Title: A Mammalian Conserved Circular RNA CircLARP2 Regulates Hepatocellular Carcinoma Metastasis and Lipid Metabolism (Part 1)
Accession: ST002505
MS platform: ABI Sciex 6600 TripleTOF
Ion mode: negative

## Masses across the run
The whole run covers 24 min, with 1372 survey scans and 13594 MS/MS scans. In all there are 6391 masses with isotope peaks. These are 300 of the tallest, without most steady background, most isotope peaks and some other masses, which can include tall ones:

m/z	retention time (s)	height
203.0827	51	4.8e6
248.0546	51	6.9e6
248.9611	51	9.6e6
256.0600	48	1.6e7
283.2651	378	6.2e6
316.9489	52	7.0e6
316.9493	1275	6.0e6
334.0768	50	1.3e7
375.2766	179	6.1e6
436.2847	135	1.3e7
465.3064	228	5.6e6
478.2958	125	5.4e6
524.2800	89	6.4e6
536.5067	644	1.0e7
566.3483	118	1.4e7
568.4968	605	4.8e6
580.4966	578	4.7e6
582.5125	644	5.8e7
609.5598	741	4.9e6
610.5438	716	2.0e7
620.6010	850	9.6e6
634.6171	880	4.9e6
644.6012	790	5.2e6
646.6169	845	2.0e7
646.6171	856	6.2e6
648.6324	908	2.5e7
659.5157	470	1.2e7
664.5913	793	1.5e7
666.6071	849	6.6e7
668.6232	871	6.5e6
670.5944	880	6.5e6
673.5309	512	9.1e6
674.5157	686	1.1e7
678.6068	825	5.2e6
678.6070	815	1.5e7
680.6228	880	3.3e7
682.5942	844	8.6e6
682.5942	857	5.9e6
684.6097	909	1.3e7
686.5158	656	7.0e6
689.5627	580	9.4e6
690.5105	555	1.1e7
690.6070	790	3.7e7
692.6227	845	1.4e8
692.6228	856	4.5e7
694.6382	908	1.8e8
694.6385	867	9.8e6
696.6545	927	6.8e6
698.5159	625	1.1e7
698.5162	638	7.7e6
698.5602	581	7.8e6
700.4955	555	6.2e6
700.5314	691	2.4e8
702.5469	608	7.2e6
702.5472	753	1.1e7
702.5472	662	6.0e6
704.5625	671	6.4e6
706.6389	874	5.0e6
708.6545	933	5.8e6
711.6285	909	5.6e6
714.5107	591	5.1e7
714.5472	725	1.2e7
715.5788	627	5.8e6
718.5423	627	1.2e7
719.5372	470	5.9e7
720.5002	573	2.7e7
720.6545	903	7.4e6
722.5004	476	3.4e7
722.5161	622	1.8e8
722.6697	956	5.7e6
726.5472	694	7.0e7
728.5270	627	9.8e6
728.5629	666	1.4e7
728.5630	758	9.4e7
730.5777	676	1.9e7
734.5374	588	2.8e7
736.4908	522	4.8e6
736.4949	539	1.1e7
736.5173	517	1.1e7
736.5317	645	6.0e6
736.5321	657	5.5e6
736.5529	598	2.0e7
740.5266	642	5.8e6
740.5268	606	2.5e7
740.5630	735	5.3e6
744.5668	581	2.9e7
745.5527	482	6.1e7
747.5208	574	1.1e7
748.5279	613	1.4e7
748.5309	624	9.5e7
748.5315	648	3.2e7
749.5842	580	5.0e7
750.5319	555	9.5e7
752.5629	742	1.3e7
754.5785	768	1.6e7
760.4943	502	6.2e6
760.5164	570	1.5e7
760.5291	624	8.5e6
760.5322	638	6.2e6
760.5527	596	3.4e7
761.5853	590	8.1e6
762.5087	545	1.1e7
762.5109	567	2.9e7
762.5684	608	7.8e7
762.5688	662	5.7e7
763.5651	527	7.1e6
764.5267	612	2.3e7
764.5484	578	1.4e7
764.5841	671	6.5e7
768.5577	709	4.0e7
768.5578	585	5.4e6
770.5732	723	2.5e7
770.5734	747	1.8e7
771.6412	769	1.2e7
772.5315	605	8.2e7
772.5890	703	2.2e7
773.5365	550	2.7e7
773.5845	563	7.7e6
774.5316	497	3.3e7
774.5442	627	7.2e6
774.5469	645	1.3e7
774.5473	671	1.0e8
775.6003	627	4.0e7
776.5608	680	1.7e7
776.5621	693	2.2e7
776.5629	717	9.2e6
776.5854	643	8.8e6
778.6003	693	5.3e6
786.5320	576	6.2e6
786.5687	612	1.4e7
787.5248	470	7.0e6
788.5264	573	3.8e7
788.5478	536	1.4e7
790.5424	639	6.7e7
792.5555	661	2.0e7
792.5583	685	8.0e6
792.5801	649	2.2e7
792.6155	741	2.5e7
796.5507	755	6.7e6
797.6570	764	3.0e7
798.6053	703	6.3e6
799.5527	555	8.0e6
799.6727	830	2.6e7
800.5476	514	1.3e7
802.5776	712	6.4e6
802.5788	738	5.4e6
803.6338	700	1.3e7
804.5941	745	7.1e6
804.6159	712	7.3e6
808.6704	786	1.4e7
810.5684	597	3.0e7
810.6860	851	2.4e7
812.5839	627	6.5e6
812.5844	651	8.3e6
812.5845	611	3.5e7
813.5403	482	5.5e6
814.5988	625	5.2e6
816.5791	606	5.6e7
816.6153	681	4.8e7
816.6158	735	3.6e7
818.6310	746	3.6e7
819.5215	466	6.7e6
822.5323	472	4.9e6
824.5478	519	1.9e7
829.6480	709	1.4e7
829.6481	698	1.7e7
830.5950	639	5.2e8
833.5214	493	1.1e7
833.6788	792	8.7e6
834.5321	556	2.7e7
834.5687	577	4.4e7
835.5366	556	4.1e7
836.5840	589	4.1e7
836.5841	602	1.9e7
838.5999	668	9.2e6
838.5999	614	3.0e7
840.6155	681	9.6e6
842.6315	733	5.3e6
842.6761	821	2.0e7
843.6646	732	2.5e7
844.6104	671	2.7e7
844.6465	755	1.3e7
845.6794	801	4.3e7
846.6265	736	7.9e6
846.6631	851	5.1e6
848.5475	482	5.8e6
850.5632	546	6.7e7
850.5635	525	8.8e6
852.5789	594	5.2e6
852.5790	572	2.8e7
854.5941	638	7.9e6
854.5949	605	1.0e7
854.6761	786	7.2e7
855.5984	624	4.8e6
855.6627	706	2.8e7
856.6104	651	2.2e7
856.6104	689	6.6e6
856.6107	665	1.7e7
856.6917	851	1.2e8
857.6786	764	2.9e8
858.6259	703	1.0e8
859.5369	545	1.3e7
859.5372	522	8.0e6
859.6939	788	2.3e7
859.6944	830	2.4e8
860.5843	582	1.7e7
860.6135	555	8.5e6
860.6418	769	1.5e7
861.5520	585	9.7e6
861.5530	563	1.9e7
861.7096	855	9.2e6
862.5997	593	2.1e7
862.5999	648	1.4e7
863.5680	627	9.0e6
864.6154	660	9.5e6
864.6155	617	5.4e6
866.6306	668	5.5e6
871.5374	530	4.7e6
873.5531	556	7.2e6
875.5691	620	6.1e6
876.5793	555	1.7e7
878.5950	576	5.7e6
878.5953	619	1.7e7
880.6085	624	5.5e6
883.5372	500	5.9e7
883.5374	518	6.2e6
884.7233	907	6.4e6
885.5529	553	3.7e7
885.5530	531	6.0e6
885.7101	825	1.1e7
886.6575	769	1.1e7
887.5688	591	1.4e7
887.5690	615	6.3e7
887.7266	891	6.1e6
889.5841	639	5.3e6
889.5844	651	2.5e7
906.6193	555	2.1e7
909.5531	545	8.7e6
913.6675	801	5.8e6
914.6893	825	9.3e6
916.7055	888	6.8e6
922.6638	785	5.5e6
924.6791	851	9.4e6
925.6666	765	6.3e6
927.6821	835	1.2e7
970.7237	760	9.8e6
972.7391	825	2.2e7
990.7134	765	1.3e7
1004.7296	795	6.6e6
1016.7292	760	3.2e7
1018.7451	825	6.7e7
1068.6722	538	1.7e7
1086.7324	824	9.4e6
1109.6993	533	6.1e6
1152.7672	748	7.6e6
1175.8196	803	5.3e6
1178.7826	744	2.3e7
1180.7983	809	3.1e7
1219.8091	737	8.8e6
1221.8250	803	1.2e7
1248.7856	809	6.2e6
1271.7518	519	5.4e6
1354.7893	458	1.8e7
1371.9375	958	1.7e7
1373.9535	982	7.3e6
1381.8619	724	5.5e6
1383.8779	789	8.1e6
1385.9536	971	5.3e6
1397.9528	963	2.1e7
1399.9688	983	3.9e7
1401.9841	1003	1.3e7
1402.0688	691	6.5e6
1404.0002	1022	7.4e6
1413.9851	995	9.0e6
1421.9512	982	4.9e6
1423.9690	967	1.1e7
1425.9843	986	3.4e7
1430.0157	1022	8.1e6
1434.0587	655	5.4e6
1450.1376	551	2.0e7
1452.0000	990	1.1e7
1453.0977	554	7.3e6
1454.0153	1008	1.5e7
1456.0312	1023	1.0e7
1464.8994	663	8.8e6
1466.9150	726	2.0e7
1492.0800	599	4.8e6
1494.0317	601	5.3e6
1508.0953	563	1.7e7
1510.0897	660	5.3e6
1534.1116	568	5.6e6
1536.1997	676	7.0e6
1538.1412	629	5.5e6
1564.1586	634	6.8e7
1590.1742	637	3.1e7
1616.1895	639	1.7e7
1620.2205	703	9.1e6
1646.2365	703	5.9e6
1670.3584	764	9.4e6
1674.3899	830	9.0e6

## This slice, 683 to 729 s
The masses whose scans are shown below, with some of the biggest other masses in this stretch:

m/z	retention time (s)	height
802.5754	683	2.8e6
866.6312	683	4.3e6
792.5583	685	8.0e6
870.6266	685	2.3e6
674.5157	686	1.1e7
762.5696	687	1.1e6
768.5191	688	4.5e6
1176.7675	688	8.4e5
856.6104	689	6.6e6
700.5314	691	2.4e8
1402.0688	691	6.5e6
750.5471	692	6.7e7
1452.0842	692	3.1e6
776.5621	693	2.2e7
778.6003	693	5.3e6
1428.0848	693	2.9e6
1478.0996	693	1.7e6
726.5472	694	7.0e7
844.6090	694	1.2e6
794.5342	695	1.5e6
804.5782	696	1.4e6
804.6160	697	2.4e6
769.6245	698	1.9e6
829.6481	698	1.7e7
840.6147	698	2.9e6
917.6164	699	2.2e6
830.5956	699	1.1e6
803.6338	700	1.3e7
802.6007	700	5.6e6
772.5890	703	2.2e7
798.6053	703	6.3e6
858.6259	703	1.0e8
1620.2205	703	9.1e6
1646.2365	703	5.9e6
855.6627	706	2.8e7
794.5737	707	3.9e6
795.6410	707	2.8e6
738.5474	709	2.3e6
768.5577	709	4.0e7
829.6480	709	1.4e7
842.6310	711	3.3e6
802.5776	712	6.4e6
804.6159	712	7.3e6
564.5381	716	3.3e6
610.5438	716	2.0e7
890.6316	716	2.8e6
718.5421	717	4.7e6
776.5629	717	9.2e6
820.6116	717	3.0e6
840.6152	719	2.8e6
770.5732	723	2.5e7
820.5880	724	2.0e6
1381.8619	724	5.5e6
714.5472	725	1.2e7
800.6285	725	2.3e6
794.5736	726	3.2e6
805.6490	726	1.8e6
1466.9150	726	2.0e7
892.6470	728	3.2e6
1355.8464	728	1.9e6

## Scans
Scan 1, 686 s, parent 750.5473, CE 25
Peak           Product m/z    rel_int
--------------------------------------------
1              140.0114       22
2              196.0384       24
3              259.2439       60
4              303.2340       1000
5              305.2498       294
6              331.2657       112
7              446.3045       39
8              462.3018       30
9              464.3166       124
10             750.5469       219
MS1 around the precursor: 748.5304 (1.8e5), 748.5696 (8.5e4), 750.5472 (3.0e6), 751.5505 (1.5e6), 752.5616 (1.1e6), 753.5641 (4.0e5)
The ion is C43H77NO7P-.
Annotated peaks:
  259.2439 C19H31-
  303.2340 C20H31O2-
  305.2498 C20H33O2-
  331.2657 C22H35O2-
  464.3166 C23H47NO6P-
  750.5469 C43H77NO7P- (precursor)

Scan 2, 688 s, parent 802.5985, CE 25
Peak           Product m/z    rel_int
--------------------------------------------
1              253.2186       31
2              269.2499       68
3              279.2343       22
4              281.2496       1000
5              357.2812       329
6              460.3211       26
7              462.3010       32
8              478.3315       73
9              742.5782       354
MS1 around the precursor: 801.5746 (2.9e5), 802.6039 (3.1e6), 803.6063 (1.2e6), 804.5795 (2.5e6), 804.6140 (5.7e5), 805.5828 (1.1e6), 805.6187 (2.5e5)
Tentative composition C44H85NO9P-. This ion alone may not settle the call.
Annotated peaks:
  269.2499 C17H33O2-
  281.2496 C18H33O2-
  357.2812 C24H37O2-
  478.3315 C24H49NO6P-
  742.5782 C42H81NO7P- (loss of C2H4O2)

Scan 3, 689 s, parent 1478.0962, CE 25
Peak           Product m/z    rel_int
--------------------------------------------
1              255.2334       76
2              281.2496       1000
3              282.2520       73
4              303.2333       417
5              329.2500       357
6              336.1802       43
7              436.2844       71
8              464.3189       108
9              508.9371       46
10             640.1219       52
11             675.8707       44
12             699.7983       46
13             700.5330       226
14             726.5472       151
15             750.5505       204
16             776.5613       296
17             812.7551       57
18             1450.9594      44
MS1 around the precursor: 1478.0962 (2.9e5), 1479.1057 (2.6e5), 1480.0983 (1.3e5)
Tentative composition C84H155N2O14P2-. This ion alone may not settle the call.
Annotated peaks:
  255.2334 C16H31O2-
  281.2496 C18H33O2-
  303.2333 C20H31O2-
  436.2844 C21H43NO6P-
  464.3189 C30H42NO3-

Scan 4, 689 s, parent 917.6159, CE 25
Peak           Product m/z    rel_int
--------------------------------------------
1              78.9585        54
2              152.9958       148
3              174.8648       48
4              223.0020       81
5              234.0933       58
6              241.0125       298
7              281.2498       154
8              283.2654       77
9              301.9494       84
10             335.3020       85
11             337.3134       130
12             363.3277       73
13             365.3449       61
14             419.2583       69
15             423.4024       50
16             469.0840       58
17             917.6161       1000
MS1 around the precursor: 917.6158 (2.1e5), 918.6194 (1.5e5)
[M-H]- of PI 18:1_22:1, C49H91O13P (rule-based lipid annotation).
Annotated peaks:
  78.9585 O3P-
  152.9958 C3H6O5P-
  223.0020 C6H8O7P-
  241.0125 C6H10O8P-
  281.2498 C18H33O2-
  283.2654 C18H35O2-
  363.3277 C24H43O2-
  419.2583 C21H40O6P-
  917.6161 C49H90O13P- (precursor)

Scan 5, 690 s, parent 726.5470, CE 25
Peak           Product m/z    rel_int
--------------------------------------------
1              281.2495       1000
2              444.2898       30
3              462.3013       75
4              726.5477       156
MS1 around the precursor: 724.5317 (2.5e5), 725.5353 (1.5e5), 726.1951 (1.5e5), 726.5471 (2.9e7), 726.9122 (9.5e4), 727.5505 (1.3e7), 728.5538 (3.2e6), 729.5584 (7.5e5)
Lipid PE O-36:3 (C41H78NO7P, [M-H]-); chains and positions are not fixed.
Annotated peaks:
  281.2495 C18H33O2-
  462.3013 C23H45NO6P-
  726.5477 C41H77NO7P- (precursor)

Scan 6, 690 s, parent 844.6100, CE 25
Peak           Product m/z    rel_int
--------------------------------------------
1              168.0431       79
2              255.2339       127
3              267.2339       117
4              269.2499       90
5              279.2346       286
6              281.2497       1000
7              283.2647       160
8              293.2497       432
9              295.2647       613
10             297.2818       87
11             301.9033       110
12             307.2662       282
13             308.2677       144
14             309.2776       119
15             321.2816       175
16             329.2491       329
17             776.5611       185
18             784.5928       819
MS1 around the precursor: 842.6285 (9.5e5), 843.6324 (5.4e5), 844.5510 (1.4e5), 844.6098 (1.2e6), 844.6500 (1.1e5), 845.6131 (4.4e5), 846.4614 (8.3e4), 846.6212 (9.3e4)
Lipid: PC 18:1_19:1 (C45H86NO8P, [M+HCOO]-).
Annotated peaks:
  168.0431 C4H11NO4P-
  255.2339 C16H31O2-
  267.2339 C17H31O2-
  269.2499 C17H33O2-
  279.2346 C18H31O2-
  281.2497 C18H33O2-
  283.2647 C18H35O2-
  293.2497 C19H33O2-
  295.2647 C19H35O2-
  297.2818 C19H37O2-
  307.2662 C20H35O2-
  321.2816 C21H37O2-
  329.2491 C22H33O2-
  776.5611 C45H79NO7P-

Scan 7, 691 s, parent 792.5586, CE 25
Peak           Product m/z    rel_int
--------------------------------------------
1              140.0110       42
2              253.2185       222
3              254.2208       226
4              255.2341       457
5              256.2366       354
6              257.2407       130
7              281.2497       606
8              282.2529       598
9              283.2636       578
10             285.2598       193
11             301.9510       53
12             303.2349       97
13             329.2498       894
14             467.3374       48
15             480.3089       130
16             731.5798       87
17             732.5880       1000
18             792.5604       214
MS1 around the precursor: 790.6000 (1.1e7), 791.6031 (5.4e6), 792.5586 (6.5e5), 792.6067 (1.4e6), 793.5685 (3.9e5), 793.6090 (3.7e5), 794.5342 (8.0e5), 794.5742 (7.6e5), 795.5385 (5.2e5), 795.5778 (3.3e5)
The ion is C45H79NO8P-. The spectrum may be mixed.

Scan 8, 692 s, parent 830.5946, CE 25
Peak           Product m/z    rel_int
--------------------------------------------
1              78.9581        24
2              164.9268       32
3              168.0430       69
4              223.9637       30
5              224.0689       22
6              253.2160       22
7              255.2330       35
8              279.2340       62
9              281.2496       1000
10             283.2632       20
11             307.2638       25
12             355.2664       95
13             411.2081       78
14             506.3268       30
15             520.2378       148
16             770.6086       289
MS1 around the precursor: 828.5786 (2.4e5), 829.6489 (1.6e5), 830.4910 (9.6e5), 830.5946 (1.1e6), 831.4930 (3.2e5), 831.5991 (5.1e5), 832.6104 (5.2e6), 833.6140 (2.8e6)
Ion C45H85NO10P-, likely [M+HCOO]- of C44H84NO8P; structure open. Class: Glycerophospholipids.
Annotated peaks:
  168.0430 C4H11NO4P-
  279.2340 C18H31O2-
  281.2496 C18H33O2-
  355.2664 C24H35O2-

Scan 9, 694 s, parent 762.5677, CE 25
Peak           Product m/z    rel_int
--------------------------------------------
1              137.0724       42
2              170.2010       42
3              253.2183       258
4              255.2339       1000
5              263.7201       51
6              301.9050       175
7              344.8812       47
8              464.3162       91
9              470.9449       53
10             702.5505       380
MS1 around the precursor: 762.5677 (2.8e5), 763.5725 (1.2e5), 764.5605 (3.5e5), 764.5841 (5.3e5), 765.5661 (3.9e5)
Tentative composition C41H81NO9P-. A better scan would help confirm this.
Annotated peaks:
  253.2183 C16H29O2-
  255.2339 C16H31O2-
  464.3162 C23H47NO6P-

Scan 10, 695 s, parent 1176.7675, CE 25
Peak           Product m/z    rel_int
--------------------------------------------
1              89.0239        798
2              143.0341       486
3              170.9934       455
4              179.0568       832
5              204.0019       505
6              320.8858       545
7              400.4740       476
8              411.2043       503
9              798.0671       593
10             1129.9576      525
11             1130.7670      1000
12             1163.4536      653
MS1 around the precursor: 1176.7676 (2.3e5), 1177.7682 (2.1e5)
Tentative composition C61H110NO20-. A better scan would help confirm this.

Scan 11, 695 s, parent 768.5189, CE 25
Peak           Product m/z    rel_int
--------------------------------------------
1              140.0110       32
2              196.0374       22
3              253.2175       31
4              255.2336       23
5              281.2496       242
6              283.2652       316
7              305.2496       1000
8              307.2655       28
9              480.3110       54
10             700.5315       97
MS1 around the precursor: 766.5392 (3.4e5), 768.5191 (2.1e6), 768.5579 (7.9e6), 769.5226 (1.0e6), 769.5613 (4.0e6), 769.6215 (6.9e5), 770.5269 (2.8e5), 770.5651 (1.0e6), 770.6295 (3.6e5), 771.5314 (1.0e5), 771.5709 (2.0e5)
Probably PE O-34:2, C39H76NO7P, as [M-H+HCOONa]-. This ion alone may not settle the call. The spectrum may be mixed.
Annotated peaks:
  281.2496 C18H33O2-
  283.2652 C18H35O2-
  305.2496 C20H33O2-
  480.3110 C23H47NO7P-
  700.5315 C39H75NO7P- (loss of CHNaO2)

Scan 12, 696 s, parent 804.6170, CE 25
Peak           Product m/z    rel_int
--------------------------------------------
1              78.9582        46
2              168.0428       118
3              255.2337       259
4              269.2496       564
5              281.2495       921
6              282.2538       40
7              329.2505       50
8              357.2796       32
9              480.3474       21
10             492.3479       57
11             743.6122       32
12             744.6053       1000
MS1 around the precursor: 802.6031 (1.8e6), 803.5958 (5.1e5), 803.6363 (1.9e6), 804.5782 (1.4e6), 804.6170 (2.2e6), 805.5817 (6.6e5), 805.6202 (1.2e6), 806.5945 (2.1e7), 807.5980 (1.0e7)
Ion C44H87NO9P-, likely [M+HCOO]- of C43H86NO7P; structure open.
Annotated peaks:
  168.0428 C4H11NO4P-
  255.2337 C16H31O2-
  269.2496 C17H33O2-
  281.2495 C18H33O2-
  329.2505 C22H33O2-
  492.3479 C25H51NO6P-

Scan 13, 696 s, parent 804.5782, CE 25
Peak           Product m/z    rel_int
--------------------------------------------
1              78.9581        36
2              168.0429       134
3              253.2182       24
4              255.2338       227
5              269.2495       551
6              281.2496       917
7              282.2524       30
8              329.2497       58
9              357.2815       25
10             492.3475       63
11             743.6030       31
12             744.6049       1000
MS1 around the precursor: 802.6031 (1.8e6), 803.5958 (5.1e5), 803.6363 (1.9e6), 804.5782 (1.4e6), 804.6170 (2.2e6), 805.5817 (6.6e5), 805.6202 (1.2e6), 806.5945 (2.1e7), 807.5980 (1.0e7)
The ion is C43H83NO10P-. The spectrum may be mixed.
Annotated peaks:
  168.0429 C4H11NO4P-
  255.2338 C16H31O2-
  269.2495 C17H33O2-
  281.2496 C18H33O2-
  329.2497 C22H33O2-
  492.3475 C25H51NO6P-

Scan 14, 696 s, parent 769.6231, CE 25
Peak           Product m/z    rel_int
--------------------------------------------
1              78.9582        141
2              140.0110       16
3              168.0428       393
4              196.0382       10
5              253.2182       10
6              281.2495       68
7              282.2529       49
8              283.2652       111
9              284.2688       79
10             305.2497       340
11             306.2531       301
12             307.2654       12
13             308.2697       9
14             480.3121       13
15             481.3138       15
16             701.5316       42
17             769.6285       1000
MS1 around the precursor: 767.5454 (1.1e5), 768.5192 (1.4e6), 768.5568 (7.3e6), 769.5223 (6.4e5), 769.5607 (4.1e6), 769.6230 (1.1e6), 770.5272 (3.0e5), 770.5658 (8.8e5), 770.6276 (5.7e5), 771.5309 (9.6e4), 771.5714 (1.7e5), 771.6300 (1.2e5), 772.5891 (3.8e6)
Tentative composition C44H86N2O6P-. This ion alone may not settle the call. The spectrum may be mixed.
Annotated peaks:
  168.0428 C4H11NO4P-
  281.2495 C18H33O2-
  283.2652 C18H35O2-
  305.2497 C20H33O2-
  769.6285 C44H86N2O6P- (precursor)

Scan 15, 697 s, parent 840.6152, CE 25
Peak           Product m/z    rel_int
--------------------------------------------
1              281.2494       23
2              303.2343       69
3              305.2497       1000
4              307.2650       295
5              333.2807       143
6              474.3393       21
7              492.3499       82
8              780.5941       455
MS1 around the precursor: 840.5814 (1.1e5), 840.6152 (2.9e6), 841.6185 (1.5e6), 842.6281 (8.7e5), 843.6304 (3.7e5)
Comes out with scan 12, and together they fit one molecule, C43H86NO7P, as [M+HCOO]- there and [M-H+CH3COONa]- here. Without that clue: A weak lead: PC O-38:4, C46H86NO7P, [M+HCOO]-.
Annotated peaks:
  303.2343 C20H31O2-
  305.2497 C20H33O2-
  307.2650 C20H35O2-
  333.2807 C22H37O2-
  780.5941 C45H83NO7P- (loss of C2H4O2)

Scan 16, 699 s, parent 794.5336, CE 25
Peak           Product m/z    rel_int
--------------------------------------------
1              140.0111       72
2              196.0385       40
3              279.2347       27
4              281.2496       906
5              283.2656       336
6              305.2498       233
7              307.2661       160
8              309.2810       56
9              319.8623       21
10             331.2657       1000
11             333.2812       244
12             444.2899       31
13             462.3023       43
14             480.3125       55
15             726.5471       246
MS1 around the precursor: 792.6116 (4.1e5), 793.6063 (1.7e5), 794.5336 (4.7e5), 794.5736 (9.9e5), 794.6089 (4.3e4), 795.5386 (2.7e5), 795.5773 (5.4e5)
Elutes with scan 5, and the two masses fit one molecule, C41H78NO7P, as [M-H]- there and [M-H+HCOONa]- here. Probably PE O-36:3, C41H78NO7P, as [M-H+HCOONa]-. This ion alone may not settle the call. The spectrum may be mixed.
Annotated peaks:
  281.2496 C18H33O2-
  283.2656 C18H35O2-
  305.2498 C20H33O2-
  307.2661 C20H35O2-
  309.2810 C20H37O2-
  331.2657 C22H35O2-
  333.2812 C22H37O2-
  480.3125 C23H47NO7P-
  726.5471 C41H77NO7P- (loss of CHNaO2)

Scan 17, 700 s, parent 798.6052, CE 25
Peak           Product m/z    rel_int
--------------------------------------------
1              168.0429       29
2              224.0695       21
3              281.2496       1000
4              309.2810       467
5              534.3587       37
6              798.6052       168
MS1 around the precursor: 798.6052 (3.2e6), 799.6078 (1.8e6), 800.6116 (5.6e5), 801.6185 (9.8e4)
Ion C45H85NO8P-, likely [M-H]- of C45H86NO8P; structure open.
Structure candidates for C45H86NO8P [M-H]-, most likely first:
  0.07 CCCCCCC=CCCCCCCCCCCCC(=O)OC(COC(=O)CCCCCCCCCC=CCCCCCC)COP(=O)(O)OCCN(C)C
  0.05 Pe-nme2(20:1(11Z)/18:1(11Z)), CCCCCCC=CCCCCCCCCCC(=O)OC(COC(=O)CCCCCCCCCC=CCCCCCCCC)COP(=O)(O)OCCN(C)C
  0.88 other
Annotated peaks:
  281.2496 C18H33O2-
  309.2810 C20H37O2-
  798.6052 C45H85NO8P- (precursor)

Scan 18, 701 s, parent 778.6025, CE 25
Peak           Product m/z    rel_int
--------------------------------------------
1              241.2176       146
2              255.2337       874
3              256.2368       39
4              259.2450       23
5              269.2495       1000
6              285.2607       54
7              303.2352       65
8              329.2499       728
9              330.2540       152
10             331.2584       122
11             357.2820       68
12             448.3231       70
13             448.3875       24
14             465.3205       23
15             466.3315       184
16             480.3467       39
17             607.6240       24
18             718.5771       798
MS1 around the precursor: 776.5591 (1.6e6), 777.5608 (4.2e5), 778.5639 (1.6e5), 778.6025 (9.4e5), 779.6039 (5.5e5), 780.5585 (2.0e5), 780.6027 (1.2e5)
Tentative composition C42H85NO9P-. A better scan would help confirm this.
Annotated peaks:
  241.2176 C15H29O2-
  255.2337 C16H31O2-
  269.2495 C17H33O2-
  329.2499 C22H33O2-
  357.2820 C24H37O2-
  466.3315 C23H49NO6P-
  718.5771 C40H81NO7P- (loss of C2H4O2)

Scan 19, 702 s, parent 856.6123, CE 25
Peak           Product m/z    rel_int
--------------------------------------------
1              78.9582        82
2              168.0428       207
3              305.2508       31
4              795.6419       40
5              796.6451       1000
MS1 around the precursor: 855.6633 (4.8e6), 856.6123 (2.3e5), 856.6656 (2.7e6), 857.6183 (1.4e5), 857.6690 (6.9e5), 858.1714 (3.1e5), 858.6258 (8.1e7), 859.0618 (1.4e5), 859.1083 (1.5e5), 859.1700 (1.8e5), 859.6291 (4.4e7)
Tentative composition C47H87NO10P-. A better scan would help confirm this. Some main peaks are unassigned, so the spectrum may be mixed. The spectrum may be mixed.

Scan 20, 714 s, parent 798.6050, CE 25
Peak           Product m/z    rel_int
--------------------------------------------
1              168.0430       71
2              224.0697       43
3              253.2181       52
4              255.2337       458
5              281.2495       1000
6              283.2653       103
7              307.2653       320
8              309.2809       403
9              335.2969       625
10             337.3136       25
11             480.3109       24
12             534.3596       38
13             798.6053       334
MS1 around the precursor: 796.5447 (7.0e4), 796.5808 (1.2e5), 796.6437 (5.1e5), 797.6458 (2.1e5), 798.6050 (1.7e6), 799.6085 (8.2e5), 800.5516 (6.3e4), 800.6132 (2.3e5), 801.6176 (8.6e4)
Ion C45H85NO8P-, likely [M-H]- of C45H86NO8P; structure open.
Annotated peaks:
  168.0430 C4H11NO4P-
  224.0697 C7H15NO5P-
  253.2181 C16H29O2-
  255.2337 C16H31O2-
  281.2495 C18H33O2-
  283.2653 C18H35O2-
  307.2653 C20H35O2-
  309.2809 C20H37O2-
  335.2969 C22H39O2-
  798.6053 C45H85NO8P- (precursor)

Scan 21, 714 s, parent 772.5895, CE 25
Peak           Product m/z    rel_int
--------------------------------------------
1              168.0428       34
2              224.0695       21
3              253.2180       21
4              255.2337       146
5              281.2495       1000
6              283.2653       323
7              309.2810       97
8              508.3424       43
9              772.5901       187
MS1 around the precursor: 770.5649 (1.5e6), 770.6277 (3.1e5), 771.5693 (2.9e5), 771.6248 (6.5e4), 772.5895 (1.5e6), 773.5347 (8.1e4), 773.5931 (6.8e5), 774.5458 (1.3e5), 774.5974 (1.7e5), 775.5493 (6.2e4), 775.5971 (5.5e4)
Ion C43H83NO8P-, likely [M-H]- of C43H84NO8P; structure open.
Structure candidates for C43H84NO8P [M-H]-, most likely first:
  0.07 PE-NMe2(18:1(11Z)/18:0), CCCCCCC=CCCCCCCCCCC(=O)OCC(COP(=O)(O)OCCN(C)C)OC(=O)CCCCCCCCCCCCCCCCC
  0.04 CCCCCCCCC=CCCCCCCCC(=O)OC(COC(=O)CCCCCCCCCCCCCCCCC)COP(=O)([O-])OC[N+](C)(C)C
  0.89 other
Annotated peaks:
  255.2337 C16H31O2-
  281.2495 C18H33O2-
  283.2653 C18H35O2-
  309.2810 C20H37O2-
  508.3424 C25H51NO7P-
  772.5901 C43H83NO8P- (precursor)

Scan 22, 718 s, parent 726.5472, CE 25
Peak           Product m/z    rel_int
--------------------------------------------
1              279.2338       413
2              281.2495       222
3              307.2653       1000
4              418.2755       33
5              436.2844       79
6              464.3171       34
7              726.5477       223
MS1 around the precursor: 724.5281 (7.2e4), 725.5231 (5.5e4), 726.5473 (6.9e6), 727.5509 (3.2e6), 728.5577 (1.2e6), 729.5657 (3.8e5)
The ion is C41H77NO7P-.
Annotated peaks:
  279.2338 C18H31O2-
  281.2495 C18H33O2-
  307.2653 C20H35O2-
  436.2844 C21H43NO6P-
  726.5477 C41H77NO7P- (precursor)

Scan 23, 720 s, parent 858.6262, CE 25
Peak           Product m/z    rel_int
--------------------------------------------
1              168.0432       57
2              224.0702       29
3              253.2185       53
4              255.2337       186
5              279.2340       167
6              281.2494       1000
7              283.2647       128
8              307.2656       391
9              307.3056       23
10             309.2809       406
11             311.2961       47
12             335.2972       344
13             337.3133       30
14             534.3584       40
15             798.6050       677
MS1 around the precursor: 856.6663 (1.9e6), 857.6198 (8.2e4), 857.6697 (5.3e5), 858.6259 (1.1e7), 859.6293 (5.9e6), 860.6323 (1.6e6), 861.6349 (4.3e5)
[M+HCOO]- of PC 38:2, C46H88NO8P (rule-based lipid annotation).
Annotated peaks:
  168.0432 C4H11NO4P-
  253.2185 C16H29O2-
  255.2337 C16H31O2-
  279.2340 C18H31O2-
  281.2494 C18H33O2-
  283.2647 C18H35O2-
  307.2656 C20H35O2-
  309.2809 C20H37O2-
  311.2961 C20H39O2-
  335.2972 C22H39O2-
  534.3584 C27H53NO7P-
  798.6050 C45H85NO8P- (loss of C2H4O2)

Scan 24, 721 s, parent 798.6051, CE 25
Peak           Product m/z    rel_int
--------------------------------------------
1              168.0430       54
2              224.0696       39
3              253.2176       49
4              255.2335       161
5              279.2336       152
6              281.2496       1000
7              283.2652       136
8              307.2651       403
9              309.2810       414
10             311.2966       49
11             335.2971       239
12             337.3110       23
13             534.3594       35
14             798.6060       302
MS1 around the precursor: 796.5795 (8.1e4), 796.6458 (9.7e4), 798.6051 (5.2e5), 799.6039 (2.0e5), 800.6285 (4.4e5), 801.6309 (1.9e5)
Comes out with scan 23, which has this ion among its fragments, so it may be a piece formed before the scan. Without that clue: Ion C45H85NO8P-, likely [M-H]- of C45H86NO8P; structure open. Class: Glycerophospholipids.
Annotated peaks:
  168.0430 C4H11NO4P-
  253.2176 C16H29O2-
  255.2335 C16H31O2-
  279.2336 C18H31O2-
  281.2496 C18H33O2-
  283.2652 C18H35O2-
  307.2651 C20H35O2-
  309.2810 C20H37O2-
  311.2966 C20H39O2-
  335.2971 C22H39O2-
  798.6060 C45H85NO8P- (precursor)

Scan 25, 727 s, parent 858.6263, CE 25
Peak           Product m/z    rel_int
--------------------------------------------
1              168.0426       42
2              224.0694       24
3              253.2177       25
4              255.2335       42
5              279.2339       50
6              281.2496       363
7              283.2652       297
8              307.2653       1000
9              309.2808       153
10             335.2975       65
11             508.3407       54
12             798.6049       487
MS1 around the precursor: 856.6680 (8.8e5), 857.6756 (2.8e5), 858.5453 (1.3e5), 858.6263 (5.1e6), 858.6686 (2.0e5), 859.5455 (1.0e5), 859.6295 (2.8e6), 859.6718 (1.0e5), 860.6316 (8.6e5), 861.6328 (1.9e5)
Fragments are those of a phosphatidylcholine. Mass fits PC 38:2, C46H88NO8P, as [M+HCOO]-.
Annotated peaks:
  168.0426 C4H11NO4P-
  255.2335 C16H31O2-
  279.2339 C18H31O2-
  281.2496 C18H33O2-
  283.2652 C18H35O2-
  307.2653 C20H35O2-
  309.2808 C20H37O2-
  335.2975 C22H39O2-
  798.6049 C45H85NO8P- (loss of C2H4O2)

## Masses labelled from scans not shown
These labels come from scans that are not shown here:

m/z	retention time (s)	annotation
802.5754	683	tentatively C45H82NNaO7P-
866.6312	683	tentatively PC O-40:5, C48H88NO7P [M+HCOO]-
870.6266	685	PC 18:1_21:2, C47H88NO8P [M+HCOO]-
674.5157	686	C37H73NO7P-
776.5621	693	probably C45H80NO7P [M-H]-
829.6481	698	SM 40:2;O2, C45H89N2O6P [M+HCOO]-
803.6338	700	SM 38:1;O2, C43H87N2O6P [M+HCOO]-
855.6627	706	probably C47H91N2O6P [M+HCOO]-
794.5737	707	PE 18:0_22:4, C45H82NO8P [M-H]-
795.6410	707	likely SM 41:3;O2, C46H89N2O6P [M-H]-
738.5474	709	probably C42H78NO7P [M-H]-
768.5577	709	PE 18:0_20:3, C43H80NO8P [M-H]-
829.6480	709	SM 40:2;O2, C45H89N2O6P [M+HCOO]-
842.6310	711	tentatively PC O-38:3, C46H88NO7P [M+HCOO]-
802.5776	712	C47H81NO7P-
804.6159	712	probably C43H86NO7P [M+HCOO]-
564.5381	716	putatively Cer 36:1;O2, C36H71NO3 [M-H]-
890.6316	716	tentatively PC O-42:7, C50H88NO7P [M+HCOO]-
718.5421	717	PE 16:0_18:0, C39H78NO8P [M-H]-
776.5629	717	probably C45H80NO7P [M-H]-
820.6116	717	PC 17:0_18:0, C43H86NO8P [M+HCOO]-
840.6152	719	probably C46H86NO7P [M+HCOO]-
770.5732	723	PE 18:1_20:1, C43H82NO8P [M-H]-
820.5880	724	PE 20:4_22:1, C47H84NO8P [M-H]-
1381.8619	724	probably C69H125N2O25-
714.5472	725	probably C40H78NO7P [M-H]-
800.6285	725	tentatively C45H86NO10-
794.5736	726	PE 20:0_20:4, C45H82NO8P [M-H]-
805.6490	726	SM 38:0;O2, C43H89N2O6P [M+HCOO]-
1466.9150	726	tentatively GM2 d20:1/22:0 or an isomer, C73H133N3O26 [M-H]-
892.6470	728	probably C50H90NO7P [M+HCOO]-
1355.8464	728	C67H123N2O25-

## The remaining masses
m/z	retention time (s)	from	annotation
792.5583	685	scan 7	probably C45H79NO8P- (the spectrum may be mixed)
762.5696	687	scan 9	tentatively C41H81NO9P-
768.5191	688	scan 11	likely PE O-34:2, C39H76NO7P [M-H+HCOONa]- (the spectrum may be mixed)
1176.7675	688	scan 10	tentatively C61H110NO20-
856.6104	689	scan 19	tentatively C47H87NO10P- (the spectrum may be mixed)
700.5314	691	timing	probably [M-H]- of the molecule that gives 768.5191 (likely PE O-34:2)
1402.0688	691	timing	probably [2M-H]- of the molecule that gives 768.5191 (likely PE O-34:2)
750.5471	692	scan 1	C43H77NO7P-
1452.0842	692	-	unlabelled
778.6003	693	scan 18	tentatively C42H85NO9P-
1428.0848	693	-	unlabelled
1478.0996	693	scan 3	tentatively C84H155N2O14P2-
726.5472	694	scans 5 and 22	PE O-36:3, C41H78NO7P [M-H]-
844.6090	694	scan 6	PC 18:1_19:1, C45H86NO8P [M+HCOO]-
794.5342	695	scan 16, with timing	probably [M-H+HCOONa]- of the molecule that gives 726.5472 (PE O-36:3)
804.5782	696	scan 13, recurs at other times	C43H83NO10P- (the spectrum may be mixed) (perhaps background, or a peak's tail)
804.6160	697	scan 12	probably C43H86NO7P [M+HCOO]-
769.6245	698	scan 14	tentatively C44H86N2O6P- (the spectrum may be mixed)
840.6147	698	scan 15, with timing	tentatively PC O-38:4, C46H86NO7P [M+HCOO]-, though it may just be [M-H+CH3COONa]- of the molecule that gives 804.6160 (C43H86NO7P)
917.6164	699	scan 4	PI 18:1_22:1, C49H91O13P [M-H]-
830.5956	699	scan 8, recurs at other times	probably C44H84NO8P [M+HCOO]- (perhaps background, or a peak's tail)
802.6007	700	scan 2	tentatively C44H85NO9P-
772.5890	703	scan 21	probably C43H84NO8P [M-H]-
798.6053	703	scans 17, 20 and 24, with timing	C45H85NO8P-, probably an in-source fragment of the molecule that gives 858.6259 (PC 38:2)
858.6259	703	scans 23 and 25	PC 38:2, C46H88NO8P [M+HCOO]-
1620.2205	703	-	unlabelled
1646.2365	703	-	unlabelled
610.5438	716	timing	probably [M+HCOO]- of the molecule that gives 564.5381 (putatively Cer 36:1;O2)

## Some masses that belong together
- At 688 s, 3 masses probably come from one molecule, likely PE O-34:2 (C39H76NO7P): 768.5191 [M-H+HCOONa]-, 700.5314 [M-H]- and 1402.0688 [2M-H]-.
- At 694 s, 2 masses probably come from one molecule, PE O-36:3 (C41H78NO7P): 726.5472 [M-H]- and 794.5342 [M-H+HCOONa]-.
- At 703 s, 2 masses probably come from one molecule, PC 38:2 (C46H88NO8P): 858.6259 [M+HCOO]- and 798.6053 fragment.
- At 716 s, 2 masses probably come from one molecule, putatively Cer 36:1;O2 (C36H71NO3): 564.5381 [M-H]- and 610.5438 [M+HCOO]-.